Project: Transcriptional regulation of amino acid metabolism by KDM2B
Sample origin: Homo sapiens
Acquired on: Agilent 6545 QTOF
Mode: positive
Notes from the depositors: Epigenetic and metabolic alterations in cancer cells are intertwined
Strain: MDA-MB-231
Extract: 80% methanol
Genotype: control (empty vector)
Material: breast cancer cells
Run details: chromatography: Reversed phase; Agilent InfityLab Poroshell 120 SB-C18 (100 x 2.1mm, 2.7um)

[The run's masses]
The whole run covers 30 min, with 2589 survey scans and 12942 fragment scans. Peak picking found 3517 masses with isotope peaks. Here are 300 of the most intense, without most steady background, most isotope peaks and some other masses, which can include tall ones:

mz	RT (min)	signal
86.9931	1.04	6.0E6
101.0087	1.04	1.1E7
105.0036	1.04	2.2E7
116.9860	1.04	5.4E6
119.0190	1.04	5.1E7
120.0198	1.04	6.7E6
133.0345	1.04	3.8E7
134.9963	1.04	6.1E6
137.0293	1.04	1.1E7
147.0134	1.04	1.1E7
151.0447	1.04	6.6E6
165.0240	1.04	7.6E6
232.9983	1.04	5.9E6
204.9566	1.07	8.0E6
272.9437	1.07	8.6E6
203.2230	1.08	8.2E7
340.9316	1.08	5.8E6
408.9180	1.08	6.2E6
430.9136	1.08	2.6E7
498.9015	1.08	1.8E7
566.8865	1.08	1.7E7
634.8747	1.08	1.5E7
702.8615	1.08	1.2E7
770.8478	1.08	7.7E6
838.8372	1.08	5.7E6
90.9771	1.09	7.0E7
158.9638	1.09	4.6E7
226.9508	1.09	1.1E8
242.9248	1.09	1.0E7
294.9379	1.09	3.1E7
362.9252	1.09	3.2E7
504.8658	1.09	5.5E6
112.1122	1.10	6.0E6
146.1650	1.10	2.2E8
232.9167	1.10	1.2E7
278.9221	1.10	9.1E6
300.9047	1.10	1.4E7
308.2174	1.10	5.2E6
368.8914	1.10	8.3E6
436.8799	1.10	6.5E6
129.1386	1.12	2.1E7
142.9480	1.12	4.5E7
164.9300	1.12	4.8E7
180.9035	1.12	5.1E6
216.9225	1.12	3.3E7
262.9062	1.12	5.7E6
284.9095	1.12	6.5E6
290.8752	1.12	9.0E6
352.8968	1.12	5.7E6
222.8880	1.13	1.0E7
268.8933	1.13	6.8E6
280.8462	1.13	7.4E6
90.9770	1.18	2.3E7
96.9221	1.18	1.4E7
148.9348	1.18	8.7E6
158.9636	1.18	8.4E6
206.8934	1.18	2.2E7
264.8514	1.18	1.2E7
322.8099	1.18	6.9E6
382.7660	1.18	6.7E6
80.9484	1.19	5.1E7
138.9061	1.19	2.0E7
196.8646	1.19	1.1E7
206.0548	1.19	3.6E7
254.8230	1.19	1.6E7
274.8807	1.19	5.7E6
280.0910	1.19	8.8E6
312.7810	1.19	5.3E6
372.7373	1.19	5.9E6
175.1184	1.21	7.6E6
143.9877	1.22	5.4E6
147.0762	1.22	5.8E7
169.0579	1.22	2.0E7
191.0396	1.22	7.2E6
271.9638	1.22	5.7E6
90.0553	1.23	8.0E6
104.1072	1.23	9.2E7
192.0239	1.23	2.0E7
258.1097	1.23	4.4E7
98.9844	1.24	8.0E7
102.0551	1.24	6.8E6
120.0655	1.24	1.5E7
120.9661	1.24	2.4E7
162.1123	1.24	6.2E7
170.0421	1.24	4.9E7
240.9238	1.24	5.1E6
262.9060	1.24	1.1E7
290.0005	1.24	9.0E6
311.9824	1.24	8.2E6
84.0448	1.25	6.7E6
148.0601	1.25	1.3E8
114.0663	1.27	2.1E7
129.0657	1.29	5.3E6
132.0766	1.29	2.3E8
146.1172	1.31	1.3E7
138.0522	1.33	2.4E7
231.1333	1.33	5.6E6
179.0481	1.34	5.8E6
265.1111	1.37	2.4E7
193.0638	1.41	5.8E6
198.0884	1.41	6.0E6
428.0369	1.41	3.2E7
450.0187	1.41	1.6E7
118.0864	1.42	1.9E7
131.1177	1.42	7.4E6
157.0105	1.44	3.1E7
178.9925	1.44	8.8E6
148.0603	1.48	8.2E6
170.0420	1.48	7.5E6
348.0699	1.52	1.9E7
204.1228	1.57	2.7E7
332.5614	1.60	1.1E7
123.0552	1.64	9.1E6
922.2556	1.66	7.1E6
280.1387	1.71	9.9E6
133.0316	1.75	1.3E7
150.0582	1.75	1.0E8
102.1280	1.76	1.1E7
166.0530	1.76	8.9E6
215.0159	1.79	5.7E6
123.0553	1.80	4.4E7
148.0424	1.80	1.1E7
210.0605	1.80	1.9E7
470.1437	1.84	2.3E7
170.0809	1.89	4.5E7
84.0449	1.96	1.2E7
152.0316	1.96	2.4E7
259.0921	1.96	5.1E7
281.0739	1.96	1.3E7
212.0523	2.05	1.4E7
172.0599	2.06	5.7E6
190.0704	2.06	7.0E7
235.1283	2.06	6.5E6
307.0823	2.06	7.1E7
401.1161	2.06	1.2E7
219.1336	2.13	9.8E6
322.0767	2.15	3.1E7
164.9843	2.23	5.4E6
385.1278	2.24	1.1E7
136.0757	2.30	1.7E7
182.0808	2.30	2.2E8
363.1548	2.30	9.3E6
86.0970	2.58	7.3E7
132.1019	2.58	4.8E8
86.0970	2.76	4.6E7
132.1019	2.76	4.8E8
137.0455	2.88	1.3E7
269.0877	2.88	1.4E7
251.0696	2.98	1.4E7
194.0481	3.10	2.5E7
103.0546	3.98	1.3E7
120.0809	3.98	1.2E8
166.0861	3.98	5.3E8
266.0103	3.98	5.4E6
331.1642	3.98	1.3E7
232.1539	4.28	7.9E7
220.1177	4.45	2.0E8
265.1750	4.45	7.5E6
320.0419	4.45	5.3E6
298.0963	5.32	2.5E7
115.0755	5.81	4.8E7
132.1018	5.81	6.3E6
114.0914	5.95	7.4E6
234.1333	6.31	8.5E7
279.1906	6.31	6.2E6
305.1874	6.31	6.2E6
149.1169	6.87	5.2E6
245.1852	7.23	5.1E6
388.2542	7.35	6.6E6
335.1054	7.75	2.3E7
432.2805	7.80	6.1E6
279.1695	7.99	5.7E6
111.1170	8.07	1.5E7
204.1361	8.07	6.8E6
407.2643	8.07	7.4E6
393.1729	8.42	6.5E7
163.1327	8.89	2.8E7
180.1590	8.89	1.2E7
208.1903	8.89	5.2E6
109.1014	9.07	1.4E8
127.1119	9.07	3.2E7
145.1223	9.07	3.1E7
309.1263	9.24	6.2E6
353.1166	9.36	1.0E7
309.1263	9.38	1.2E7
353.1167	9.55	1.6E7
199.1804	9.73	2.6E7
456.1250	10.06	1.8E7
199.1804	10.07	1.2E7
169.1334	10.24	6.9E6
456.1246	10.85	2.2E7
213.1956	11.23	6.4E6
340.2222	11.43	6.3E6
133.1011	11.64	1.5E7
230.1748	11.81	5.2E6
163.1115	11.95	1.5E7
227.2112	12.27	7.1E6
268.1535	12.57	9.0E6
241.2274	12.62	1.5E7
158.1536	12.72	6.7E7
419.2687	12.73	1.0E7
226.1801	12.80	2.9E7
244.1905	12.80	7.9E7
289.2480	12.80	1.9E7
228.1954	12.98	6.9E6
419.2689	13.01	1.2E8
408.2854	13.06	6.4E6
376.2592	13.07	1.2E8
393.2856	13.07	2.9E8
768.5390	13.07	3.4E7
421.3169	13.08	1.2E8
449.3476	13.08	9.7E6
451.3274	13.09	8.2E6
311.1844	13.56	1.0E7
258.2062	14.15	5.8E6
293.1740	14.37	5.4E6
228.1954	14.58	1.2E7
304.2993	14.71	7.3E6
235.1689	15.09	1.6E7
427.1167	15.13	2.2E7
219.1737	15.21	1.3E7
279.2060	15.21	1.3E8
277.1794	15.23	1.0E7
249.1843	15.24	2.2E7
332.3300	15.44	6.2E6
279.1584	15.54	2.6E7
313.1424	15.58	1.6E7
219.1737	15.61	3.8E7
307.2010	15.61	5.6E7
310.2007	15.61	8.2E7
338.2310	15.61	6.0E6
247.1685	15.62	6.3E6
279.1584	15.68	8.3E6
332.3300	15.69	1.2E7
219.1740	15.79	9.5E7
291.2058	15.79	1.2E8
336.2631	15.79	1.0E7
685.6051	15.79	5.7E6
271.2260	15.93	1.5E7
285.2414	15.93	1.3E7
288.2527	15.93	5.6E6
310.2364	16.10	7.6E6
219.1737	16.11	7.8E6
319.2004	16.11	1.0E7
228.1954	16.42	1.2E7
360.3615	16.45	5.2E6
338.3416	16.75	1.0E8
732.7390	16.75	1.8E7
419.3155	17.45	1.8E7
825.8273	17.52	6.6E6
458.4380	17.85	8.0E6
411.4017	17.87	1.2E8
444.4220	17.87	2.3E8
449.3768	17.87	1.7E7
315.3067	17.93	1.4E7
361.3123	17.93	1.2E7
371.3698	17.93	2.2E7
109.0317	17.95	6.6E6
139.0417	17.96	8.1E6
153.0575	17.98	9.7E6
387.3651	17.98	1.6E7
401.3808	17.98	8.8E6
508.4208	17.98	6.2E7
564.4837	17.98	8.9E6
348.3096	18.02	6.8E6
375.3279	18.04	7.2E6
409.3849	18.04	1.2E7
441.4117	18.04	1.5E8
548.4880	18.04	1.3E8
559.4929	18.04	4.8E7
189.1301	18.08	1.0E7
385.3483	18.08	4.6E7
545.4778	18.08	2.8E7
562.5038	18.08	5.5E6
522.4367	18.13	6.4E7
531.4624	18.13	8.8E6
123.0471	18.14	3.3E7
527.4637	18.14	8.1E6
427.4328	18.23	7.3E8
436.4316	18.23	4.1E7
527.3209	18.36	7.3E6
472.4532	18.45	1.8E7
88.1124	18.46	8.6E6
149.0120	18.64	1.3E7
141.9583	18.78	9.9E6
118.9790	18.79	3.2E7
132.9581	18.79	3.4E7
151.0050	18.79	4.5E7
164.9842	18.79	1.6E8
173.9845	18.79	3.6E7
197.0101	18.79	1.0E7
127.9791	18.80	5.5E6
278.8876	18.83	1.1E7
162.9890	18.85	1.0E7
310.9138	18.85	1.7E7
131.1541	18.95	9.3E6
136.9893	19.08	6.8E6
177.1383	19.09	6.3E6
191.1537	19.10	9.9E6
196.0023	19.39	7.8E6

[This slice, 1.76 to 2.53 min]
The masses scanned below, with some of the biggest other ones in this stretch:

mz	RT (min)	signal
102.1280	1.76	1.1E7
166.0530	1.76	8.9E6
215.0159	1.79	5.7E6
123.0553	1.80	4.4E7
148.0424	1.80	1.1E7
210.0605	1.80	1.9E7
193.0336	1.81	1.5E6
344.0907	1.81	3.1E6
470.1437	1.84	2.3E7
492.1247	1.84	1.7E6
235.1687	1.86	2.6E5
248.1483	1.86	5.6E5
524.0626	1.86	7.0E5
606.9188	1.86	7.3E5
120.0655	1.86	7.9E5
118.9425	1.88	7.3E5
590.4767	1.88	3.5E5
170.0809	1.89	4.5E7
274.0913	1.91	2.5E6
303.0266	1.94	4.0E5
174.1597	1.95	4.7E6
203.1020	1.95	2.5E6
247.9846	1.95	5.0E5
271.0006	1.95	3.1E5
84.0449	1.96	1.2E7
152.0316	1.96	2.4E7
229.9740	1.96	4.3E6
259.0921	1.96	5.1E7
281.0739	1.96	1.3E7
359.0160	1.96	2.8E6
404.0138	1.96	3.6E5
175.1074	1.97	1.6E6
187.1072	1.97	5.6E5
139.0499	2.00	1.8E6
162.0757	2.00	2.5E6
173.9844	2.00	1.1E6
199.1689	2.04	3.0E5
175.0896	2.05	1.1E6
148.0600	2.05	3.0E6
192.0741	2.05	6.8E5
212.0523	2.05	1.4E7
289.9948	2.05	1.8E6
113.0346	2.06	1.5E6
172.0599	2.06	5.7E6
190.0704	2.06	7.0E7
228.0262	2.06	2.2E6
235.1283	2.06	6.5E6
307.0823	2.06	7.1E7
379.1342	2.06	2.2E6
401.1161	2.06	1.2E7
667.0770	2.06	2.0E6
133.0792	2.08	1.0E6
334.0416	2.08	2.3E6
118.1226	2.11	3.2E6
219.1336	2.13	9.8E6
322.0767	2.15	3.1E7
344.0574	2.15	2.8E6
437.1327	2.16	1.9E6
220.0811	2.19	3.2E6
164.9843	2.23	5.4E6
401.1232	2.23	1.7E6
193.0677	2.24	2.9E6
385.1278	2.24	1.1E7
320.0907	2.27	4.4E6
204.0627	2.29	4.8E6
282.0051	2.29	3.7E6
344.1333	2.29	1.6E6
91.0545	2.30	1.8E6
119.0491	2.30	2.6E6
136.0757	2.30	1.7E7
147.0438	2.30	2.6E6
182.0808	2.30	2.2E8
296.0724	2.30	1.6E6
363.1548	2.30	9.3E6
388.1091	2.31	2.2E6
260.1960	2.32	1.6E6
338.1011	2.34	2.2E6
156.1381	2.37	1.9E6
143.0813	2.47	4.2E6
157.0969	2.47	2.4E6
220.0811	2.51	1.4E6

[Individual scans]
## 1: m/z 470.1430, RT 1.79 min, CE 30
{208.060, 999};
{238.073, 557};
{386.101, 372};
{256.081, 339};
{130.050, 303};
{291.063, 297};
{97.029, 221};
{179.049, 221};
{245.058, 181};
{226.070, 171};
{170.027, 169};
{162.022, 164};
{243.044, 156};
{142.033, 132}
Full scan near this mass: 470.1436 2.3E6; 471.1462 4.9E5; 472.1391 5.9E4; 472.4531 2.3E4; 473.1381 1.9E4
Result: Likely formula C16H27N3O11S ([M+H]+, ion C16H28N3O11S+). Likely class: Carboxylic acids and derivatives.
Annotated peaks: m/z 97.029 C5H5O2+ | m/z 130.050 C5H8NO3+ | m/z 142.033 C6H8NOS+ | m/z 170.027 C7H8NO2S+ | m/z 208.060 C10H10NO4+ | m/z 226.070 C14H12NS+ | m/z 238.073 C11H12NO5+ | m/z 243.044 C9H11N2O4S+ | m/z 256.081 C15H14NOS+ | m/z 291.063 C13H11N2O6+
Structure candidates for C16H27N3O11S [M+H]+, most likely first: 0.07 O=C(O)CNC(=O)C(CS)NC(=O)CCC(NCC(=O)C(O)C(O)C(O)CO)C(=O)O (in silico) | 0.06 O=CC(NC(CCC(=O)NC(CS)C(=O)NCC(=O)O)C(=O)O)C(O)C(O)C(O)CO (in silico) | 0.87 other

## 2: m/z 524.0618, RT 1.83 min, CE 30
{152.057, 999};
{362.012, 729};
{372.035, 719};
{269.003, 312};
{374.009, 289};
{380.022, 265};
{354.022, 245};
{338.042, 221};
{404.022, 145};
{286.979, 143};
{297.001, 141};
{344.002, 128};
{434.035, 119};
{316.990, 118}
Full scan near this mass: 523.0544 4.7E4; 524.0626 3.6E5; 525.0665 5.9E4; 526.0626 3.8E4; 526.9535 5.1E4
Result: Mass differences fit C6H10O5 to 362.012. No confident formula. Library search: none.

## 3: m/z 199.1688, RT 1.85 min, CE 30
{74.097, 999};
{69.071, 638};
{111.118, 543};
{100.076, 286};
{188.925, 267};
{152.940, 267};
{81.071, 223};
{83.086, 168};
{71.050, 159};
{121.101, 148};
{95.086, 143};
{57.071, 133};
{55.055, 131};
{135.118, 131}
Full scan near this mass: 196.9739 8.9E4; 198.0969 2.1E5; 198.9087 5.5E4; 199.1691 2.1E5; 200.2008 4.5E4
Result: Likely formula C12H22O2 ([M+H]+, ion C12H23O2+).
Annotated peaks: m/z 55.055 C4H7+ loss of C8H16O2 | m/z 57.071 C4H9+ loss of C8H14O2 | m/z 69.071 C5H9+ loss of C7H14O2 | m/z 71.050 C4H7O+ loss of C8H16O | m/z 81.071 C6H9+ loss of C6H14O2 | m/z 83.086 C6H11+ loss of C6H12O2 | m/z 95.086 C7H11+ loss of C5H12O2 | m/z 111.118 C8H15+ loss of C4H8O2 | m/z 121.101 C9H13+ | m/z 135.118 C10H15+

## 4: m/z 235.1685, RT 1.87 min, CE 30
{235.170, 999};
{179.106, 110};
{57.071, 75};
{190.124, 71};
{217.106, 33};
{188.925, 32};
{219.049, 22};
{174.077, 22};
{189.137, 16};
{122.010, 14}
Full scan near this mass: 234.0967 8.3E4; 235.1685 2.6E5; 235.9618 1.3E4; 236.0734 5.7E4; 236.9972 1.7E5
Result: Ion formula C15H23O2+; adduct and structure open. This scan alone may not settle the call.

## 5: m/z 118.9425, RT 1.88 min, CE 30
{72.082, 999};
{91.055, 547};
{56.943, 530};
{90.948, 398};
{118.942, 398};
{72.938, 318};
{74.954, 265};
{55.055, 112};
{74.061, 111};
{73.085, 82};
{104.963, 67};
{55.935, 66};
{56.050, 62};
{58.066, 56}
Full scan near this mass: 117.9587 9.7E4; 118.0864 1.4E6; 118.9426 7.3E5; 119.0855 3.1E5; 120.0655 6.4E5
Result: Likely iron adduct ion: FeCH3O3+.

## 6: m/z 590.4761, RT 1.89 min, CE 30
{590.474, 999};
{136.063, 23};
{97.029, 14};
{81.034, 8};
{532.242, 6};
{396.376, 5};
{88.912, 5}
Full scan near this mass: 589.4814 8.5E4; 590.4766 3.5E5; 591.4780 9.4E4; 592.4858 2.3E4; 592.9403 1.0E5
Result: Low-mass fragments fit 136.063 C5H6N5+, 97.029 C5H5O2+, 81.034 C5H5O+. Possible markers: 136.063 (protonated adenine). No confident formula. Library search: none.

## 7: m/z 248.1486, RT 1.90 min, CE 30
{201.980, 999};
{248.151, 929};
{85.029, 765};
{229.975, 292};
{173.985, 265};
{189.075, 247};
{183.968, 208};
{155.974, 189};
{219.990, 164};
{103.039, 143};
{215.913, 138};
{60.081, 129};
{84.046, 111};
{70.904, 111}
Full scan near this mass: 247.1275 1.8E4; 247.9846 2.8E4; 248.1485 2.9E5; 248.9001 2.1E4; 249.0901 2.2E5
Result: Level 3: CAR 4:0;O | C11H21NO5 | [M+H]+.
Annotated peaks: m/z 60.081 C3H10N+ loss of C8H12O5 | m/z 84.046 C4H6NO+ loss of C7H16O4 | m/z 85.029 C4H5O2+ loss of C7H17NO3 | m/z 103.039 C4H7O3+ loss of C7H15NO2 | m/z 248.151 C11H22NO5+ (precursor)

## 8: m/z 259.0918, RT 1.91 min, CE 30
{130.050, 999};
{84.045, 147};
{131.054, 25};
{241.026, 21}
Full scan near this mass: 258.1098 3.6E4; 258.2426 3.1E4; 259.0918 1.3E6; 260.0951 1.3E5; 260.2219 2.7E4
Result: Ion formula C10H15N2O6+; adduct and structure open. This scan alone may not settle the call.
Annotated peaks: m/z 84.045 C4H6NO+ loss of C6H9NO5 | m/z 130.050 C5H8NO3+ loss of C5H7NO3

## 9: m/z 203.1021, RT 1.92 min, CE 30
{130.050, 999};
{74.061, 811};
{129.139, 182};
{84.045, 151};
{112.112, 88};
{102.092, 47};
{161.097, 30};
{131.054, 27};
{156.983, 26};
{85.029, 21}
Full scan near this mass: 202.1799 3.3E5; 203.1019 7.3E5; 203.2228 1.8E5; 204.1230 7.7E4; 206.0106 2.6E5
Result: Ion formula C8H15N2O4+; adduct and structure open.
Annotated peaks: m/z 74.061 C3H8NO+ loss of C5H7NO3 | m/z 84.045 C4H6NO+ loss of C4H9NO3 | m/z 102.092 C5H12NO+ loss of C3H3NO3 | m/z 112.112 C7H14N+ loss of CHNO4 | m/z 130.050 C5H8NO3+ loss of C3H7NO

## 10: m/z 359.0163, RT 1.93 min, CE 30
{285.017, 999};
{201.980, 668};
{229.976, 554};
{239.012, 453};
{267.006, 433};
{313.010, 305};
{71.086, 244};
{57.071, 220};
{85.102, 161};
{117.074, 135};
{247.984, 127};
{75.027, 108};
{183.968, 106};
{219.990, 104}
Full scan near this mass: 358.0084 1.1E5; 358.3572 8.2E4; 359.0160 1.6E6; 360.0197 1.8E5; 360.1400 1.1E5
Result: Likely iron adduct ion: FeC11H15N2O8+.

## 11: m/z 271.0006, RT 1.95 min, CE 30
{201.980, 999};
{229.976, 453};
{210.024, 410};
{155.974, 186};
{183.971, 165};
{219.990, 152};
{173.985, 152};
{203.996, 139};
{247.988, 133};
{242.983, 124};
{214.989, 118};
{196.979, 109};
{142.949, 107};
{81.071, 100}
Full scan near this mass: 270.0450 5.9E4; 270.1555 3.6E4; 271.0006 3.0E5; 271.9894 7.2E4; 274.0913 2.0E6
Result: No confident formula. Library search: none.

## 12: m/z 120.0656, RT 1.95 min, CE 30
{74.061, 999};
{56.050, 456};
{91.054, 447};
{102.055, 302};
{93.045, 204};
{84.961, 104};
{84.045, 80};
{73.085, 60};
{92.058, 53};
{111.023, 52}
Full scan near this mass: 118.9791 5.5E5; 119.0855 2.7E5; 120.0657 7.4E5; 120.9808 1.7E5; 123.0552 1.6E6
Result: Likely formula C4H9NO3 ([M+H]+, ion C4H10NO3+).
Annotated peaks: m/z 56.050 C3H6N+ loss of CH2O2 + H2O | m/z 74.061 C3H8NO+ loss of CH2O2 | m/z 84.045 C4H6NO+ loss of 2 H2O | m/z 102.055 C4H8NO2+ loss of H2O
Structure candidates for C4H9NO3 [M+H]+, most likely first: 0.39 threonine, CC(O)C(N)C(=O)O | 0.04 Homoserine, NC(CCO)C(=O)O | 0.57 other

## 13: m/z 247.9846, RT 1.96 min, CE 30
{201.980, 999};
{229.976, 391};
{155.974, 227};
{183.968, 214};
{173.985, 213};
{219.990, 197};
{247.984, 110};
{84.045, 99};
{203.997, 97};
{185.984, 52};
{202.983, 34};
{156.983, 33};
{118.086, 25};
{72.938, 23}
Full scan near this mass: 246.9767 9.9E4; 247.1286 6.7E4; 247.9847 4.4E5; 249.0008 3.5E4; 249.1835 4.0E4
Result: Reads as inorganic or metal-containing ion.

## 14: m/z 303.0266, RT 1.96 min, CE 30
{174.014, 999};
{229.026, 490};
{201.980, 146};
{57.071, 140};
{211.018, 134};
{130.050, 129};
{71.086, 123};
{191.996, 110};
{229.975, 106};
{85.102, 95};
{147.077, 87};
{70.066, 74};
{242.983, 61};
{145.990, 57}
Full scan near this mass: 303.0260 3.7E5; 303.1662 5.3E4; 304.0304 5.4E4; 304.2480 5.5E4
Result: Low-mass fragments fit 85.102 C6H13+. No confident formula. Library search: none.

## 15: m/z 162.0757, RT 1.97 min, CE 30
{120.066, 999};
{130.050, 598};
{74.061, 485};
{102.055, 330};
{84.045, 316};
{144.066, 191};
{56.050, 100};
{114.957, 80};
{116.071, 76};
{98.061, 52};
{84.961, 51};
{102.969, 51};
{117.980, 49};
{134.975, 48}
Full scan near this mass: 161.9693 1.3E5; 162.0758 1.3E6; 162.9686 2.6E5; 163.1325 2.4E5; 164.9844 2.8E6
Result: Likely formula C6H11NO4 ([M+H]+, ion C6H12NO4+).
Annotated peaks: m/z 56.050 C3H6N+ loss of C3H6O4 | m/z 74.061 C3H8NO+ loss of C3H4O3 | m/z 84.045 C4H6NO+ loss of C2H6O3 | m/z 98.061 C5H8NO+ loss of CH2O2 + H2O | m/z 102.055 C4H8NO2+ loss of C2H4O2 | m/z 116.071 C5H10NO2+ loss of CH2O2 | m/z 120.066 C4H10NO3+ loss of C2H2O | m/z 130.050 C5H8NO3+ loss of CH4O | m/z 144.066 C6H10NO3+ loss of H2O
Structure candidates for C6H11NO4 [M+H]+, most likely first: 0.34 N-acetyl-threonine, CC(=O)NC(C(=O)O)C(C)O | 0.66 other

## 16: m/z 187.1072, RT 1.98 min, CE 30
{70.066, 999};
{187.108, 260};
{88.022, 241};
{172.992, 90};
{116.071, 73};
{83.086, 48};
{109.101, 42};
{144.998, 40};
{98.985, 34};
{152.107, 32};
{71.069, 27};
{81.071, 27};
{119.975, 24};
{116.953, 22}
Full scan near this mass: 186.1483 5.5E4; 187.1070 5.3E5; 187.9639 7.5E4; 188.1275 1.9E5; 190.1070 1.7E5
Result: Likely formula C8H14N2O3 ([M+H]+, ion C8H15N2O3+). Likely class: Carboxylic acids and derivatives.
Annotated peaks: m/z 70.066 C4H8N+ loss of C4H7NO3 | m/z 83.086 C6H11+ loss of C2H4N2O3 | m/z 116.071 C5H10NO2+ loss of C3H5NO | m/z 187.108 C8H15N2O3+ (precursor)
Structure candidates for C8H14N2O3 [M+H]+, most likely first: 0.41 H-pro-ala-oh, CC(NC(=O)C1CCCN1)C(=O)O | 0.59 other

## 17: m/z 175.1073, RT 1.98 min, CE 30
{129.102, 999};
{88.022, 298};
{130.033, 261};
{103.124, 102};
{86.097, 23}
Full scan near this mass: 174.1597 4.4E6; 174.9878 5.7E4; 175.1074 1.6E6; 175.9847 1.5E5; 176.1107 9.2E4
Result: Ion formula C7H15N2O3+; adduct and structure open.
Annotated peaks: m/z 103.124 C5H15N2+ loss of C2O3 | m/z 129.102 C6H13N2O+ loss of CH2O2
Structure candidates for C7H14N2O3 [M+H]+, most likely first: 0.07 Gly-Val, CC(C)C(NC(=O)CN)C(=O)O | 0.04 2-[(4-amino-4-oxobutan-2-yl)amino]propanoic acid, CC(CC(N)=O)NC(C)C(=O)O | 0.89 other

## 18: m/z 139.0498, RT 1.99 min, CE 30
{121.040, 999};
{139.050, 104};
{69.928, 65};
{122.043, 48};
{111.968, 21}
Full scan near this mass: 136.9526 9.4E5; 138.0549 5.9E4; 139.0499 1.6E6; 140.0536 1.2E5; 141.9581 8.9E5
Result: Likely formula C6H6N2O2 ([M+H]+, ion C6H7N2O2+).
Annotated peaks: m/z 121.040 C6H5N2O+ loss of H2O | m/z 139.050 C6H7N2O2+ (precursor)
Structure candidates for C6H6N2O2 [M+H]+, most likely first: 0.48 Urocanic acid, O=C(O)C=Cc1cnc[nH]1 | 0.05 2-aminonicotinic acid, Nc1ncccc1C(=O)O | 0.03 4-aminonicotinic acid, Nc1ccncc1C(=O)O | 0.44 other

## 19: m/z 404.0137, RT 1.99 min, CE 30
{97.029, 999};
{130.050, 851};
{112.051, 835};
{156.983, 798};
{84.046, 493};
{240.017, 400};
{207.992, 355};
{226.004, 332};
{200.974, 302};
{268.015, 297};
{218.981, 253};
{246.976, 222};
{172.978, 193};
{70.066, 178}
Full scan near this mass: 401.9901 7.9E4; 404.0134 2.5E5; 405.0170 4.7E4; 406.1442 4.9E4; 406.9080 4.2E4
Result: Low-mass fragments fit 112.051 C4H6N3O+, 97.029 C5H5O2+. Ranked ion formulas (unconfirmed): C11H10N5O10S+ 0.14. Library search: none.

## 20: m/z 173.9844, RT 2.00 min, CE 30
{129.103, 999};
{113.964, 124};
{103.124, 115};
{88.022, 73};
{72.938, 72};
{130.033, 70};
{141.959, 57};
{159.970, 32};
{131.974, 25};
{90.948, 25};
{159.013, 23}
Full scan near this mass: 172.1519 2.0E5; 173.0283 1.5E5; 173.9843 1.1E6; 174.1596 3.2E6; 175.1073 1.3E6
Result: No confident formula. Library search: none. The spectrum may be mixed.

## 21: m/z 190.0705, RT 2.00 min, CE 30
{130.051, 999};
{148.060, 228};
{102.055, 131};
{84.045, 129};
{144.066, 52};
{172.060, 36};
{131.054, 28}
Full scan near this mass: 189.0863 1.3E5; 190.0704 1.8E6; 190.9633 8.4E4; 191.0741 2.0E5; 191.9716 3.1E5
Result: Ion formula C7H12NO5+; adduct and structure open. Possibly formed in the source.
Annotated peaks: m/z 84.045 C4H6NO+ loss of C3H6O4 | m/z 102.055 C4H8NO2+ loss of C3H4O3 | m/z 130.051 C5H8NO3+ loss of C2H4O2 | m/z 144.066 C6H10NO3+ loss of CH2O2

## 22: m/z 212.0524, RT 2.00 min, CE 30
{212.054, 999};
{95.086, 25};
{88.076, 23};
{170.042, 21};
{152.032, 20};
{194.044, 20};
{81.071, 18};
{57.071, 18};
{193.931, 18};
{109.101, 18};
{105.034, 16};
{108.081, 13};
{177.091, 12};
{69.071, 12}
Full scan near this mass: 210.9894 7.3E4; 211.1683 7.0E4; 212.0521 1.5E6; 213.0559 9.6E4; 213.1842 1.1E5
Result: Comes out with scan 21, and the two masses fit one molecule, C7H11NO5, as [M+H]+ there and [M+Na]+ here. Tentatively N-acetyl-dl-glutamic acid, CC(=O)NC(CCC(=O)O)C(=O)O or a related isomer (C7H11NO5, [M+Na]+). Likely class: Carboxylic acids and derivatives. This scan alone may not settle the call.
Annotated peaks: m/z 57.071 C4H9+ loss of C3H2NNaO5 | m/z 69.071 C5H9+ loss of C2H2NNaO5 | m/z 81.071 C6H9+ loss of CH2NNaO5 | m/z 88.076 C4H10NO+ loss of C3HNaO4 | m/z 105.034 C7H5O+ | m/z 152.032 C5H7NNaO3+ loss of C2H4O2 | m/z 170.042 C5H9NNaO4+ loss of C2H2O | m/z 194.044 C7H9NNaO4+ loss of H2O | m/z 212.054 C7H11NNaO5+ (precursor)
Structure candidates for C7H11NO5 [M+Na]+, most likely first: 0.48 N-acetyl-dl-glutamic acid, CC(=O)NC(CCC(=O)O)C(=O)O | 0.52 other

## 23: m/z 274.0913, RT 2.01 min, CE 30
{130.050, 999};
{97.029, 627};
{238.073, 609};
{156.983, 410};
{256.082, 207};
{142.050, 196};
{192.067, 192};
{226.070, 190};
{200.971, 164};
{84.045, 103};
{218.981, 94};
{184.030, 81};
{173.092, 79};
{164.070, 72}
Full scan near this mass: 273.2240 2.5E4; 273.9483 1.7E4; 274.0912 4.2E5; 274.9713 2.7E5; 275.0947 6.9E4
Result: Ion formula probably C11H16NO7+. Another ion of the same compound would help confirm this.
Annotated peaks: m/z 84.045 C4H6NO+ loss of C7H10O6 | m/z 97.029 C5H5O2+ loss of C6H11NO5 | m/z 130.050 C5H8NO3+ loss of C6H8O4 | m/z 142.050 C6H8NO3+ loss of C5H8O4 | m/z 192.067 C10H10NO3+ | m/z 238.073 C11H12NO5+ loss of 2 H2O | m/z 256.082 C11H14NO6+ loss of H2O

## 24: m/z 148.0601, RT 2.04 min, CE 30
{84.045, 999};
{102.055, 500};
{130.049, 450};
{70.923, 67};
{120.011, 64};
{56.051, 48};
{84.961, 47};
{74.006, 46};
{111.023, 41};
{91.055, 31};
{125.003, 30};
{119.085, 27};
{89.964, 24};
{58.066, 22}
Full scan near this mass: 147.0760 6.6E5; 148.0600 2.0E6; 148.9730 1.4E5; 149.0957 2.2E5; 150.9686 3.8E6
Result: Ion formula C5H10NO4+; adduct and structure open. Possibly formed in the source.
Annotated peaks: m/z 56.051 C3H6N+ loss of C2H4O4 | m/z 84.045 C4H6NO+ loss of CH2O2 + H2O | m/z 102.055 C4H8NO2+ loss of CH2O2 | m/z 130.049 C5H8NO3+ loss of H2O

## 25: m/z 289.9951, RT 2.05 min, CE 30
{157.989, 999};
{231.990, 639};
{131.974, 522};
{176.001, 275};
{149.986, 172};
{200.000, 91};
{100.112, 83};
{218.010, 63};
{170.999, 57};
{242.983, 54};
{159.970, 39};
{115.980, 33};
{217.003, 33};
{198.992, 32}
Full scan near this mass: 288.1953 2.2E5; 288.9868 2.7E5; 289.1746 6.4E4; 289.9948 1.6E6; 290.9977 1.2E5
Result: Likely iron adduct ion: FeC9H11N2O4Na+.

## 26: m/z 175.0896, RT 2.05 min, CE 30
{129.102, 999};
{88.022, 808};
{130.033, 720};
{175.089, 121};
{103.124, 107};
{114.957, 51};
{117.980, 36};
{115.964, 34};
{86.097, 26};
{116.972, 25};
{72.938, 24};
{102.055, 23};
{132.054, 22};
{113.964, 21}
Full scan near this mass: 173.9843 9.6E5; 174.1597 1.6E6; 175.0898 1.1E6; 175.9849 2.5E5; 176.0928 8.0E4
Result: Ion formula C7H15N2OS+; adduct and structure open.
Annotated peaks: m/z 88.022 C3H6NS+ loss of C4H9NO | m/z 103.124 C5H15N2+ loss of C2OS | m/z 129.102 C6H13N2O+ loss of CH2S | m/z 130.033 C5H8NOS+ loss of C2H7N | m/z 175.089 C7H15N2OS+ (precursor)
Structure candidates for C7H14N2OS [M+H]+, most likely first: 0.06 N,N-dimethylmorpholine-4-carbothioamide, CN(C)C(=S)N1CCOCC1 | 0.04 S-(2-aminoethyl) pyrrolidine-2-carbothioate, NCCSC(=O)C1CCCN1 | 0.90 other

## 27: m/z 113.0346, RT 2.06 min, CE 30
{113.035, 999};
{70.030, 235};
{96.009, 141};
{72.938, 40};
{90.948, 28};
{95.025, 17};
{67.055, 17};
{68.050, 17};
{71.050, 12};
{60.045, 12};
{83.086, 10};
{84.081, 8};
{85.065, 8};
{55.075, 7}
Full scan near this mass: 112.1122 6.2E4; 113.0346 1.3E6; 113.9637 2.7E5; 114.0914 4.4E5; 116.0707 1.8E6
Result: [M+H]+, C4H4N2O2, O=c1cc[nH]c(=O)[nH]1, Uracil [level 2]. (Diazines).
Annotated peaks: m/z 70.030 C3H4NO+ loss of HNCO | m/z 95.025 C4H3N2O+ loss of H2O | m/z 96.009 C4H2NO2+ loss of NH3 | m/z 113.035 C4H5N2O2+ (precursor)

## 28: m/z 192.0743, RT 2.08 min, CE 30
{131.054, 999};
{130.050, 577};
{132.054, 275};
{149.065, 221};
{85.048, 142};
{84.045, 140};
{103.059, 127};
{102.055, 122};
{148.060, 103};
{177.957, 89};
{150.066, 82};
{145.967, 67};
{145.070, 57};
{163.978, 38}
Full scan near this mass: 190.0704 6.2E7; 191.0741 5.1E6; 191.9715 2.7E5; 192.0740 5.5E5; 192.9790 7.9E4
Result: Mass differences fit C2H4O2 to 132.054. Low-mass fragments fit 102.055 C4H8NO2+, 84.045 C4H6NO+. No confident formula. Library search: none.

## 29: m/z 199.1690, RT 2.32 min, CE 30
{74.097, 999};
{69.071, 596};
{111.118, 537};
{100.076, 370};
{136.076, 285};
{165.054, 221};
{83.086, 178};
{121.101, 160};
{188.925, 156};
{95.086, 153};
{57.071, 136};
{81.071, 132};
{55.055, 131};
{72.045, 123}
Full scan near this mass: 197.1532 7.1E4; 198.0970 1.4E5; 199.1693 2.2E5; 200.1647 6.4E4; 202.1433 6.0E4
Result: Likely formula C12H22O2 ([M+H]+, ion C12H23O2+).

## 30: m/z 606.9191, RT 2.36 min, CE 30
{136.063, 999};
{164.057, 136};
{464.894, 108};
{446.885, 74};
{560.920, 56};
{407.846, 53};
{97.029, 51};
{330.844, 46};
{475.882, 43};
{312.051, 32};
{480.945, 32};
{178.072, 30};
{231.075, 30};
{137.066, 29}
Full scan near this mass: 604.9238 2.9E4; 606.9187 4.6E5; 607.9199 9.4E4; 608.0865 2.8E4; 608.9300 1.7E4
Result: Low-mass fragments fit 164.057 C6H6N5O+, 136.063 C5H6N5+, 97.029 C5H5O2+. Possible markers: 136.063 (protonated adenine). No confident formula. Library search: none.

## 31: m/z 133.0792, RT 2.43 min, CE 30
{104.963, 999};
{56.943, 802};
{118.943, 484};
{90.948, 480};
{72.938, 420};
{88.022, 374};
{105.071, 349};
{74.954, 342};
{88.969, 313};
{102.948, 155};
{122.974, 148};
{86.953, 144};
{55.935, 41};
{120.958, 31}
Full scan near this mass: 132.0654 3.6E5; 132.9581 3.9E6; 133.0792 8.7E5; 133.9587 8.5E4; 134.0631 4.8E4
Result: Ion formula probably C5H13N2S+. Much of the strong signal is not assigned to this ion. The spectrum may be mixed.

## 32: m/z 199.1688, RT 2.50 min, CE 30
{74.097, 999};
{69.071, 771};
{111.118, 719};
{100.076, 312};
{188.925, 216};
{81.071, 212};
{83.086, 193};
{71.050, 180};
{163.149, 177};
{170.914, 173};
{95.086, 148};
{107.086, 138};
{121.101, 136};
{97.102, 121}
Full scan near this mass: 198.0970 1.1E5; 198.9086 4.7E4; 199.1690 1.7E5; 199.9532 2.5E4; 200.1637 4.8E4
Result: Likely formula C12H22O2 ([M+H]+, ion C12H23O2+).
Annotated peaks: m/z 69.071 C5H9+ loss of C7H14O2 | m/z 71.050 C4H7O+ loss of C8H16O | m/z 81.071 C6H9+ loss of C6H14O2 | m/z 83.086 C6H11+ loss of C6H12O2 | m/z 95.086 C7H11+ loss of C5H12O2 | m/z 97.102 C7H13+ loss of C5H10O2 | m/z 107.086 C8H11+ | m/z 111.118 C8H15+ loss of C4H8O2 | m/z 121.101 C9H13+ | m/z 163.149 C12H19+ loss of 2 H2O

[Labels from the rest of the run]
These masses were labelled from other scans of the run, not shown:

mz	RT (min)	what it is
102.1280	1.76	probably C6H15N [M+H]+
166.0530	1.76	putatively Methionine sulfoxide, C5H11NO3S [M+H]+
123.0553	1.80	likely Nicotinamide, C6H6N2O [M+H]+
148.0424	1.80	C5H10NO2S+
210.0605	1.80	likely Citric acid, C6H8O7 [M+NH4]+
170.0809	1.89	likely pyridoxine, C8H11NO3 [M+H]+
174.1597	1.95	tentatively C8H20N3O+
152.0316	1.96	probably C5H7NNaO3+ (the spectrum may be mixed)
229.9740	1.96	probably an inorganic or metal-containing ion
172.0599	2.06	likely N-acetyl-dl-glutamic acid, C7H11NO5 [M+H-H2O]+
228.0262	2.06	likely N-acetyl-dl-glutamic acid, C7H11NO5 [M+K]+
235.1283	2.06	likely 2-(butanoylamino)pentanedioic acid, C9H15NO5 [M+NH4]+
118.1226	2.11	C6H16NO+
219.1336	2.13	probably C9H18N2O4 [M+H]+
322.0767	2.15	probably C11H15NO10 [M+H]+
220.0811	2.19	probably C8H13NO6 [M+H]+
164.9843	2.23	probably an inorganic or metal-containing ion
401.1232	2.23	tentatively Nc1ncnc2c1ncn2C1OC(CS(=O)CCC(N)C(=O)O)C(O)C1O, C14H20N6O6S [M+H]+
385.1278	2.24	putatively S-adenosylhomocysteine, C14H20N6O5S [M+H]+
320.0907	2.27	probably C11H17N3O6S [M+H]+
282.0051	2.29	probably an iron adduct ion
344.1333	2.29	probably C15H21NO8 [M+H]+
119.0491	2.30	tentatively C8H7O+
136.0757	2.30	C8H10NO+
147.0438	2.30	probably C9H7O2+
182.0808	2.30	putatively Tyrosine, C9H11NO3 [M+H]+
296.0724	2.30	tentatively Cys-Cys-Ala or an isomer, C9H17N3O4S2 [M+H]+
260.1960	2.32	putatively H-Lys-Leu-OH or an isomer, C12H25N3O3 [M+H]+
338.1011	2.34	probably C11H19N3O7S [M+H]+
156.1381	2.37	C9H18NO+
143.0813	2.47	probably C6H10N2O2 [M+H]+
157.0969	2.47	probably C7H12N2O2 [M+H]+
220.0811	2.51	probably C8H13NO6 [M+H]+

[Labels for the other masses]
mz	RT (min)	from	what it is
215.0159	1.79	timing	probably [M+Na]+ of the molecule that gives 210.0605 (likely Citric acid)
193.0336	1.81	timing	probably [M+H]+ of the molecule that gives 210.0605 (likely Citric acid)
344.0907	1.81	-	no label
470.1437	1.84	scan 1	probably C16H27N3O11S [M+H]+
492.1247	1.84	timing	probably [M+Na]+ of the molecule that gives 470.1437 (C16H27N3O11S)
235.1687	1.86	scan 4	probably C15H23O2+
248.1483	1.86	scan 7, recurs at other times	CAR 4:0;O, C11H21NO5 [M+H]+ (perhaps background, or a peak's tail)
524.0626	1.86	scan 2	no label
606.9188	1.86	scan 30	no label
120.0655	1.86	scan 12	probably C4H9NO3 [M+H]+
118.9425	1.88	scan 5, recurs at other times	probably an iron adduct ion (perhaps background, or a peak's tail)
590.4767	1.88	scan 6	no label
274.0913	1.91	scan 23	tentatively C11H16NO7+
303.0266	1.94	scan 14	no label
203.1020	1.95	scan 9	C8H15N2O4+
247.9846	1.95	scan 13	probably an inorganic or metal-containing ion
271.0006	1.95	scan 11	no label
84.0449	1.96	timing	probably an in-source fragment of the molecule that gives 259.0921 (C10H15N2O6+)
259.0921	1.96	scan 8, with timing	probably [2M+H]+ of the molecule that gives 152.0316 (C5H7NO3)
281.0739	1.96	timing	probably [2M+Na]+ of the molecule that gives 152.0316 (C5H7NO3)
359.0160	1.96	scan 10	probably an iron adduct ion
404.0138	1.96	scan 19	no label
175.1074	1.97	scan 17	C7H15N2O3+
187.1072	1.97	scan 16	probably C8H14N2O3 [M+H]+
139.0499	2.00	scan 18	probably C6H6N2O2 [M+H]+
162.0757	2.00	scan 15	probably C6H11NO4 [M+H]+
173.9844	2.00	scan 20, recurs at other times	no label (perhaps background, or a peak's tail)
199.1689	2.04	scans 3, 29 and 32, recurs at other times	probably C12H22O2 [M+H]+ (perhaps background, or a peak's tail)
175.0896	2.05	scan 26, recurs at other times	C7H15N2OS+ (perhaps background, or a peak's tail)
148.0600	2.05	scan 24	probably C5H10NO4+
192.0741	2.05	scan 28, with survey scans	probably an isotope peak of 190.0704
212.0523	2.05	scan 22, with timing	probably [M+Na]+ of the molecule that gives 228.0262 (likely N-acetyl-dl-glutamic acid)
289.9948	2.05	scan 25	probably an iron adduct ion
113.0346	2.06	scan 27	putatively Uracil, C4H4N2O2 [M+H]+
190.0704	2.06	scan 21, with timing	probably [M+H]+ of the molecule that gives 228.0262 (likely N-acetyl-dl-glutamic acid)
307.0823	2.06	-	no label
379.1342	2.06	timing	probably [2M+H]+ of the molecule that gives 228.0262 (likely N-acetyl-dl-glutamic acid)
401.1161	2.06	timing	probably [2M+Na]+ of the molecule that gives 228.0262 (likely N-acetyl-dl-glutamic acid)
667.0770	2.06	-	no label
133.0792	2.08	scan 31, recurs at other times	tentatively C5H13N2S+ (the spectrum may be mixed) (perhaps background, or a peak's tail)
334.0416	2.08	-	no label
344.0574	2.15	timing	probably [M+Na]+ of the molecule that gives 322.0767 (C11H15NO10)
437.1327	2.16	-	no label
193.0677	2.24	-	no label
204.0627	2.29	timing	probably [M+Na]+ of the molecule that gives 182.0808 (putatively Tyrosine)
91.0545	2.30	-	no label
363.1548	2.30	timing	probably [2M+H]+ of the molecule that gives 182.0808 (putatively Tyrosine)
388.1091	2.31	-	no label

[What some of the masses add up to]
- At 1.80 min, 3 masses probably come from one molecule, likely Citric acid (C6H8O7): 210.0605 [M+NH4]+, 193.0336 [M+H]+ and 215.0159 [M+Na]+.
- At 1.84 min, 2 masses probably come from one molecule, C16H27N3O11S: 470.1437 [M+H]+ and 492.1247 [M+Na]+.
- At 1.96 min, 3 masses probably come from one molecule, C5H7NO3: 152.0316 [M+Na]+, 259.0921 [2M+H]+ and 281.0739 [2M+Na]+.
- At 2.06 min, 5 masses probably come from one molecule, likely N-acetyl-dl-glutamic acid (C7H11NO5): 228.0262 [M+K]+, 190.0704 [M+H]+, 212.0523 [M+Na]+, 379.1342 [2M+H]+ and 401.1161 [2M+Na]+.
- At 2.15 min, 2 masses probably come from one molecule, C11H15NO10: 322.0767 [M+H]+ and 344.0574 [M+Na]+.
- At 2.30 min, 3 masses probably come from one molecule, putatively Tyrosine (C9H11NO3): 182.0808 [M+H]+, 204.0627 [M+Na]+ and 363.1548 [2M+H]+.